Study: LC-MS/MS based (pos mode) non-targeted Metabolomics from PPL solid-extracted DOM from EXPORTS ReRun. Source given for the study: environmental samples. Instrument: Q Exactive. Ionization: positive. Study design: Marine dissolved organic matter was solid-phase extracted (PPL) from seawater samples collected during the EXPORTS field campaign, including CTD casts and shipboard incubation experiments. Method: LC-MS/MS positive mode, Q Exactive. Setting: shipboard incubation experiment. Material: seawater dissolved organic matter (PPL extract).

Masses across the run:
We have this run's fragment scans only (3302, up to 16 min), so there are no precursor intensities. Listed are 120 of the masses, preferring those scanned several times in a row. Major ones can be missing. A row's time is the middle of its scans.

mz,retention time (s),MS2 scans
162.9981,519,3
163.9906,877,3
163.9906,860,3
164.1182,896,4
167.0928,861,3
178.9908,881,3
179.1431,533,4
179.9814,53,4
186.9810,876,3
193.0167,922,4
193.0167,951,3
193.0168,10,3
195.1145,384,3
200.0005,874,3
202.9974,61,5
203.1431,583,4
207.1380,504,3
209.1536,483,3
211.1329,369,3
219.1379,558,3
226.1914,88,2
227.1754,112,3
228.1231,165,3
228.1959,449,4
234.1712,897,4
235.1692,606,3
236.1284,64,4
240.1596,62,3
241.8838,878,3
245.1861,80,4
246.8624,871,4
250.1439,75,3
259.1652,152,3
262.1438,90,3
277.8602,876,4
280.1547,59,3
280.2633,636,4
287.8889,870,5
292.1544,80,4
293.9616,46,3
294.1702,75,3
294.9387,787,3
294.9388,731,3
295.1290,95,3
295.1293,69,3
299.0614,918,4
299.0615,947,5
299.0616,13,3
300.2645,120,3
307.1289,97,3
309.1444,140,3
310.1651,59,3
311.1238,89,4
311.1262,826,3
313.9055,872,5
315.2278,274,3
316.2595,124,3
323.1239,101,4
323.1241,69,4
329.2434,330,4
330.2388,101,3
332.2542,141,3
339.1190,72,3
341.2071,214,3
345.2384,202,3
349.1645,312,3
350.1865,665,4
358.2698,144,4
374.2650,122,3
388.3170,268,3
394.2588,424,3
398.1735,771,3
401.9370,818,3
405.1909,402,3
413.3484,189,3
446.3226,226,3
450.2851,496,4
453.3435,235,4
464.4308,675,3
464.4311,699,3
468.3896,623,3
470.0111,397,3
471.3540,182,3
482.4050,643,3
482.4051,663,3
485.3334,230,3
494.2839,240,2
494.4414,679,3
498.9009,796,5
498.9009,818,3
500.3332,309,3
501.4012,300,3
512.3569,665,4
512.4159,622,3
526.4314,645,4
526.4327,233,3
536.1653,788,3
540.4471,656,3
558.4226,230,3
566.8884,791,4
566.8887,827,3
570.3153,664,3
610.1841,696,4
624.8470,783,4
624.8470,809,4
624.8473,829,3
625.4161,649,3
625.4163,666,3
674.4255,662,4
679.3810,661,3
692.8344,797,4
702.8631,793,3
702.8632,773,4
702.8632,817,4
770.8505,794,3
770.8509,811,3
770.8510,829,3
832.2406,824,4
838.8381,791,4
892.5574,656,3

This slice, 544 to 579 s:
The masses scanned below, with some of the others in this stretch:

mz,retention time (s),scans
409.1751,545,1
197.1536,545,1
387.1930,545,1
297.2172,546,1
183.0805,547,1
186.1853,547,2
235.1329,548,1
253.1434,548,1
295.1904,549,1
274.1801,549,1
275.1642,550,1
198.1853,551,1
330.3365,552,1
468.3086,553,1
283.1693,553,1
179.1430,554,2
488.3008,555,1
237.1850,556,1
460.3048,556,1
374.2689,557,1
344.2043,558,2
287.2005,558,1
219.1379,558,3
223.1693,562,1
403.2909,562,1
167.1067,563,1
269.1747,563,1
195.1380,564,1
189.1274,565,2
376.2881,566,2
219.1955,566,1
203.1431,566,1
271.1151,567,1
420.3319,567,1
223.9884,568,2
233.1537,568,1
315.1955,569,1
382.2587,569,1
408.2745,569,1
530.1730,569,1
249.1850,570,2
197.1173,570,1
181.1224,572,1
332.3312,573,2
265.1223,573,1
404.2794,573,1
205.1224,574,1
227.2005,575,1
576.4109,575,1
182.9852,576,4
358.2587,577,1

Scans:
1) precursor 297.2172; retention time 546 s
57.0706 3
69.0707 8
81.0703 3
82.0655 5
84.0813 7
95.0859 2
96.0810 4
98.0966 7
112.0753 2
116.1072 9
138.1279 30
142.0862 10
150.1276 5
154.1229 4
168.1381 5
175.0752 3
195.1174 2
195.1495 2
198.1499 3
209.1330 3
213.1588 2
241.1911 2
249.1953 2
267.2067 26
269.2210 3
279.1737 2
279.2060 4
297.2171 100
Ion formula C16H29N2O3+; adduct and structure open.
Peak formulas, by exact mass: 57.0706 C4H9+; 69.0707 C5H9+; 81.0703 C6H9+; 82.0655 C5H8N+; 84.0813 C5H10N+; 95.0859 C7H11+; 96.0810 C6H10N+; 98.0966 C6H12N+; 112.0753 C6H10NO+; 116.1072 C6H14NO+; 138.1279 C9H16N+; 142.0862 C7H12NO2+; 150.1276 C10H16N+; 154.1229 C9H16NO+; 168.1381 C10H18NO+; 195.1495 C11H19N2O+; 198.1499 C11H20NO2+; 241.1911 C13H25N2O2+; 267.2067 C15H27N2O2+; 297.2171 C16H29N2O3+ (precursor)

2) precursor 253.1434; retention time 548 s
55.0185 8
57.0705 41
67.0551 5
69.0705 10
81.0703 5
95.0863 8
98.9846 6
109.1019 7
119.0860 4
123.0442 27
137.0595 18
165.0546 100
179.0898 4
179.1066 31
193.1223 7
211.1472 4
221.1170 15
Ion C14H21O4+, likely [M+H]+ of C14H20O4; structure open.
Peak formulas, by exact mass: 55.0185 C3H3O+; 57.0705 C4H9+; 67.0551 C5H7+; 69.0705 C5H9+; 81.0703 C6H9+; 95.0863 C7H11+; 109.1019 C8H13+; 119.0860 C9H11+; 123.0442 C7H7O2+; 137.0595 C8H9O2+; 165.0546 C9H9O3+; 179.1066 C11H15O2+; 193.1223 C12H17O2+; 221.1170 C13H17O3+

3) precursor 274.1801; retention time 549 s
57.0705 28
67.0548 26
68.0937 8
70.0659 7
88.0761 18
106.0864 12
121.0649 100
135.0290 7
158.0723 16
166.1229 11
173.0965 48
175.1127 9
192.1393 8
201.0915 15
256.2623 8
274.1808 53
Ion C17H24NO2+, likely [M+H]+ of C17H23NO2; structure open. Class: Phenol ethers.
Chance of each structure for C17H23NO2 [M+H]+: 6-(4-methoxyphenyl)-N-(2-methylpropyl)hexa-3,5-dienamide, COc1ccc(C=CC=CCC(=O)NCC(C)C)cc1 (39%); none of these (61%)
Peak formulas, by exact mass: 57.0705 C4H9+; 67.0548 C5H7+; 70.0659 C4H8N+; 88.0761 C4H10NO+; 106.0864 C4H12NO2+; 121.0649 C8H9O+; 158.0723 C11H10O+•; 166.1229 C10H16NO+; 173.0965 C12H13O+; 175.1127 C12H15O+; 192.1393 C12H18NO+; 201.0915 C13H13O2+; 274.1808 C17H24NO2+ (precursor)

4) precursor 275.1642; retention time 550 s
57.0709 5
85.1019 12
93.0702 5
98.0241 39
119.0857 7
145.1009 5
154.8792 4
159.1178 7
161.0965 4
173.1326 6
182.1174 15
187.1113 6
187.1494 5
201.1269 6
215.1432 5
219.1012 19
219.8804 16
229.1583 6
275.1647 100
Best ion formula, uncertain: C17H23O3+.
Chance of each structure: C=C1CCC=C(CO)C(=O)CC2C1CC2(C)COC(C)=O as [M+H-H2O]+ (17%); COC(=O)CCc1c(C)cc2c(c1C)CC(C)(C)C2=O as [M+H]+ (6%); none of these (77%)
Peak formulas, by exact mass: 57.0709 C4H9+; 85.1019 C6H13+; 93.0702 C7H9+; 119.0857 C9H11+; 145.1009 C11H13+; 159.1178 C12H15+; 161.0965 C11H13O+; 173.1326 C13H17+; 187.1494 C14H19+; 215.1432 C15H19O+; 219.1012 C13H15O3+; 229.1583 C16H21O+; 275.1647 C17H23O3+ (precursor)

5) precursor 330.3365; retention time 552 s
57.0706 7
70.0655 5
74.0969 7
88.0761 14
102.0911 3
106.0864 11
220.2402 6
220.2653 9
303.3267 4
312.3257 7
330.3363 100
Ion formula C20H44NO2+; adduct and structure open.
Peak formulas, by exact mass: 57.0706 C4H9+; 330.3363 C20H44NO2+ (precursor)

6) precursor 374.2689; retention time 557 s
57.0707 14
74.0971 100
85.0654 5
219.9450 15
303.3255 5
Ion formula C23H36NO3+; adduct and structure open.
Chance of each structure for C23H35NO3 [M+H]+: CC(C)CNC(=O)C1CC2C3CCC4OC(=O)C=CC4(C)C3CCC2(C)C1 (4%); CC(C)CNC(=O)C1CCC2C3CCC4OC(=O)C=CC4(C)C3CCC12C (4%); CC(C)CNC(=O)CCCCCCCCCC=Cc1ccc2c(c1)OCO2 (in silico) (4%); none of these (88%)
Peak formulas, by exact mass: 57.0707 C4H9+; 74.0971 C4H12N+; 85.0654 C5H9O+

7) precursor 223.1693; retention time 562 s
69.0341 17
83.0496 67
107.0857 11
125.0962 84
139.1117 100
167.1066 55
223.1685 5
Ion formula C14H23O2+; adduct and structure open.
Peak formulas, by exact mass: 69.0341 C4H5O+; 83.0496 C5H7O+; 107.0857 C8H11+; 125.0962 C8H13O+; 139.1117 C9H15O+; 167.1066 C10H15O2+; 223.1685 C14H23O2+ (precursor)

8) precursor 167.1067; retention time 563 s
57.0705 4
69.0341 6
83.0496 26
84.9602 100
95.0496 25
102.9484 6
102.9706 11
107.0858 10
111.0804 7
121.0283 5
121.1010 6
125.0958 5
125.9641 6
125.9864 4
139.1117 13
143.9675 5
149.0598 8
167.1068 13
Ion formula C10H15O2+; adduct and structure open. This scan alone may not settle the call. Some main peaks are unassigned, so the spectrum may be mixed.

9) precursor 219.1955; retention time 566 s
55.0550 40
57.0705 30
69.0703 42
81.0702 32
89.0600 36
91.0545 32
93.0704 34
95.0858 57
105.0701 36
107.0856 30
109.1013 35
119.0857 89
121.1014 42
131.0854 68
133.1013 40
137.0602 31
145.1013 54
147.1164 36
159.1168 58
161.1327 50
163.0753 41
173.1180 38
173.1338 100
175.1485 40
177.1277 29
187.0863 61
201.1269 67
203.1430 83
Ion C12H27O3+, likely [M+H]+ of C12H26O3; structure open.

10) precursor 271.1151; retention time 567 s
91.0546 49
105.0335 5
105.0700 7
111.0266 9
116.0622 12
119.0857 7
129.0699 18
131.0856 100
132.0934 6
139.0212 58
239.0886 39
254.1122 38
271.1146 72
Ion formula C17H19OS+; adduct and structure open.
Peak formulas, by exact mass: 91.0546 C7H7+; 105.0335 C7H5O+; 105.0700 C8H9+; 111.0266 C6H7S+; 116.0622 C9H8+•; 119.0857 C9H11+; 129.0699 C10H9+; 131.0856 C10H11+; 139.0212 C7H7OS+; 239.0886 C16H15S+; 254.1122 C17H18S+•; 271.1146 C17H19OS+ (precursor)

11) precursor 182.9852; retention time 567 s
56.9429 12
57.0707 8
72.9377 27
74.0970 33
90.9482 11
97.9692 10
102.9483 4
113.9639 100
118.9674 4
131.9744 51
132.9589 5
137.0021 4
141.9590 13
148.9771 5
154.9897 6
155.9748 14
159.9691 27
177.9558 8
Likely inorganic or metal-containing ion.

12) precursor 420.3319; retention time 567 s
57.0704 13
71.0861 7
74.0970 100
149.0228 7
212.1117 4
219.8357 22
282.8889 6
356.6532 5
Best ion formula, uncertain: C22H46NO6+.
Peak formulas, by exact mass: 57.0704 C4H9+; 71.0861 C5H11+; 74.0970 C4H12N+

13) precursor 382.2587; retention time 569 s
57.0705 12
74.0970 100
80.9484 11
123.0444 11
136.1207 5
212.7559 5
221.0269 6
Ion formula C21H36NO5+; adduct and structure open.
Peak formulas, by exact mass: 57.0705 C4H9+; 74.0970 C4H12N+; 123.0444 C7H7O2+

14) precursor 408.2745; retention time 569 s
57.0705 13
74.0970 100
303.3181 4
Best ion formula, uncertain: C23H38NO5+. This scan alone may not settle the call.
Peak formulas, by exact mass: 57.0705 C4H9+; 74.0970 C4H12N+

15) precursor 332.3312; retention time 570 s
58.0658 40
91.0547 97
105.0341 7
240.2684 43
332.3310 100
Likely Benzyl-dimethyl-tetradecylammonium, CCCCCCCCCCCCCC[N+](C)(C)Cc1ccccc1 or a close isomer (C23H42N, [M]+). Class: Benzene and substituted derivatives.
Peak formulas, by exact mass: 58.0658 C3H8N+; 91.0547 C7H7+; 240.2684 C16H34N+; 332.3310 C23H42N+ (precursor)

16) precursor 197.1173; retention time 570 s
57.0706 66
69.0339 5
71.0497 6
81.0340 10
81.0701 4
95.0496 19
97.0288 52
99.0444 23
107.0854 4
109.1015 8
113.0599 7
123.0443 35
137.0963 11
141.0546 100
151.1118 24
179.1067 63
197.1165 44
Ion formula C11H17O3+; adduct and structure open.
Peak formulas, by exact mass: 57.0706 C4H9+; 69.0339 C4H5O+; 71.0497 C4H7O+; 81.0340 C5H5O+; 81.0701 C6H9+; 95.0496 C6H7O+; 97.0288 C5H5O2+; 99.0444 C5H7O2+; 107.0854 C8H11+; 109.1015 C8H13+; 113.0599 C6H9O2+; 123.0443 C7H7O2+; 137.0963 C9H13O+; 141.0546 C7H9O3+; 151.1118 C10H15O+; 179.1067 C11H15O2+; 197.1165 C11H17O3+ (precursor)

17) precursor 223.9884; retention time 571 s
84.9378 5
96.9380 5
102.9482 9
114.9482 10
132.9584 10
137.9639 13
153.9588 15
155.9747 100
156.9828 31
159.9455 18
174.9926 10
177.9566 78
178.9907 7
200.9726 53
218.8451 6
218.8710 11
Likely inorganic or metal-containing ion.

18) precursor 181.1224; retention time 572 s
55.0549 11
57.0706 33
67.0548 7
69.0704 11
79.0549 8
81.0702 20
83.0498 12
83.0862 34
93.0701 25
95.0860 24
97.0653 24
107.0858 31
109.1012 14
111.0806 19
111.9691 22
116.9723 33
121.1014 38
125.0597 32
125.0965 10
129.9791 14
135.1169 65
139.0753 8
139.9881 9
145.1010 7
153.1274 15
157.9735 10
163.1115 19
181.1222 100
Ion C11H17O2+, likely [M+H]+ of C11H16O2; structure open.
Peak formulas, by exact mass: 55.0549 C4H7+; 57.0706 C4H9+; 67.0548 C5H7+; 69.0704 C5H9+; 79.0549 C6H7+; 81.0702 C6H9+; 83.0498 C5H7O+; 83.0862 C6H11+; 93.0701 C7H9+; 95.0860 C7H11+; 97.0653 C6H9O+; 107.0858 C8H11+; 109.1012 C8H13+; 111.0806 C7H11O+; 121.1014 C9H13+; 125.0597 C7H9O2+; 125.0965 C8H13O+; 135.1169 C10H15+; 139.0753 C8H11O2+; 145.1010 C11H13+; 153.1274 C10H17O+; 163.1115 C11H15O+; 181.1222 C11H17O2+ (precursor)

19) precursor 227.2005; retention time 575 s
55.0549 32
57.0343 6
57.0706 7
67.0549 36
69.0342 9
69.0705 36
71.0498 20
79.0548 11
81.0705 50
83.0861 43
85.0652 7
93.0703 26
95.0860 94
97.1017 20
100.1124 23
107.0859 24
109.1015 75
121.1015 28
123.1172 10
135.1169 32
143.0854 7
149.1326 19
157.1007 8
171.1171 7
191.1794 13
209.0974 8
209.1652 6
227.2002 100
Ion C14H27O2+, likely [M+H]+ of C14H26O2; structure open.
Chance of each structure for C14H26O2 [M+H]+: oxacyclopentadecan-8-one, O=C1CCCCCCCOCCCCCC1 (6%); 14-hydroxytetradec-9-en-2-one, CC(=O)CCCCCCC=CCCCCO (5%); tetradeca-5,9-diene-1,14-diol, OCCCCC=CCCC=CCCCCO (4%); none of these (85%)
Peak formulas, by exact mass: 55.0549 C4H7+; 57.0343 C3H5O+; 57.0706 C4H9+; 67.0549 C5H7+; 69.0342 C4H5O+; 69.0705 C5H9+; 71.0498 C4H7O+; 79.0548 C6H7+; 81.0705 C6H9+; 83.0861 C6H11+; 85.0652 C5H9O+; 93.0703 C7H9+; 95.0860 C7H11+; 97.1017 C7H13+; 107.0859 C8H11+; 109.1015 C8H13+; 121.1015 C9H13+; 123.1172 C9H15+; 149.1326 C11H17+; 191.1794 C14H23+; 227.2002 C14H27O2+ (precursor)

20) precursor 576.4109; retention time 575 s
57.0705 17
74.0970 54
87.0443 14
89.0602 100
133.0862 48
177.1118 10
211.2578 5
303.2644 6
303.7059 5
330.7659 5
Best ion formula, uncertain: C30H58NO9+. The call may need more than this one scan.
Peak formulas, by exact mass: 57.0705 C4H9+; 87.0443 C4H7O2+; 89.0602 C4H9O2+; 133.0862 C6H13O3+; 177.1118 C8H17O4+

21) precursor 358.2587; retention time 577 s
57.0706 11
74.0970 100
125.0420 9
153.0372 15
Best ion formula, uncertain: C19H36NO5+.
Peak formulas, by exact mass: 57.0706 C4H9+; 74.0970 C4H12N+

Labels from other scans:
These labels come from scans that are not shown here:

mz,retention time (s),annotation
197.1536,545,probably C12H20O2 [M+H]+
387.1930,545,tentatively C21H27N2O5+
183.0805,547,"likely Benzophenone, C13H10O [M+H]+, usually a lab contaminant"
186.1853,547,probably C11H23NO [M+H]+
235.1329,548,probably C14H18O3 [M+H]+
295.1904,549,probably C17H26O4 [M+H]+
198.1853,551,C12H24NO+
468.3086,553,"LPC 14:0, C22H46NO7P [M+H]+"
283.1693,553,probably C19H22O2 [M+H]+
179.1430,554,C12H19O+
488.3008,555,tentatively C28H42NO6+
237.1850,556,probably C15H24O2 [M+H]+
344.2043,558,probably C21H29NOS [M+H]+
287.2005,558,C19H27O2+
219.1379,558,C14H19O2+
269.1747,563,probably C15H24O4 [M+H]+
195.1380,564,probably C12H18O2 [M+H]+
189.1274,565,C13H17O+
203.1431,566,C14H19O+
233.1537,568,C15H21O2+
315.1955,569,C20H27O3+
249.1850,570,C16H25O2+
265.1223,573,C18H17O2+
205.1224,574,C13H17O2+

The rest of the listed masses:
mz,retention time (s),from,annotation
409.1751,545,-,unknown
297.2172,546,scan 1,C16H29N2O3+
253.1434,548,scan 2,probably C14H20O4 [M+H]+
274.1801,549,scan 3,probably C17H23NO2 [M+H]+
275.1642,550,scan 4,tentatively C17H23O3+
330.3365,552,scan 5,C20H44NO2+
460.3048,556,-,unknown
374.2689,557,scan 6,C23H36NO3+
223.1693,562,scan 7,C14H23O2+
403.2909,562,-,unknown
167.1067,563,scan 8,probably C10H15O2+ (the spectrum may be mixed)
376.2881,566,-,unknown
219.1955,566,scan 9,probably C12H26O3 [M+H]+
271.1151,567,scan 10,C17H19OS+
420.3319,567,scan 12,tentatively C22H46NO6+
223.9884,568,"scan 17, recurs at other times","probably an inorganic or metal-containing ion (perhaps background, or a peak's tail)"
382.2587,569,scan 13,C21H36NO5+
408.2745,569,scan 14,tentatively C23H38NO5+
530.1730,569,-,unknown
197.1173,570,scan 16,C11H17O3+
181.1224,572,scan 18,probably C11H16O2 [M+H]+
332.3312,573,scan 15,"likely Benzyl-dimethyl-tetradecylammonium or an isomer, C23H42N [M]+, usually a lab contaminant"
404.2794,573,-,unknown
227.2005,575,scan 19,probably C14H26O2 [M+H]+
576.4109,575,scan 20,"tentatively C30H58NO9+, in a PEG-type series, so probably a contaminant"
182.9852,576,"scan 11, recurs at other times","probably an inorganic or metal-containing ion (perhaps background, or a peak's tail)"
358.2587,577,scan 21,tentatively C19H36NO5+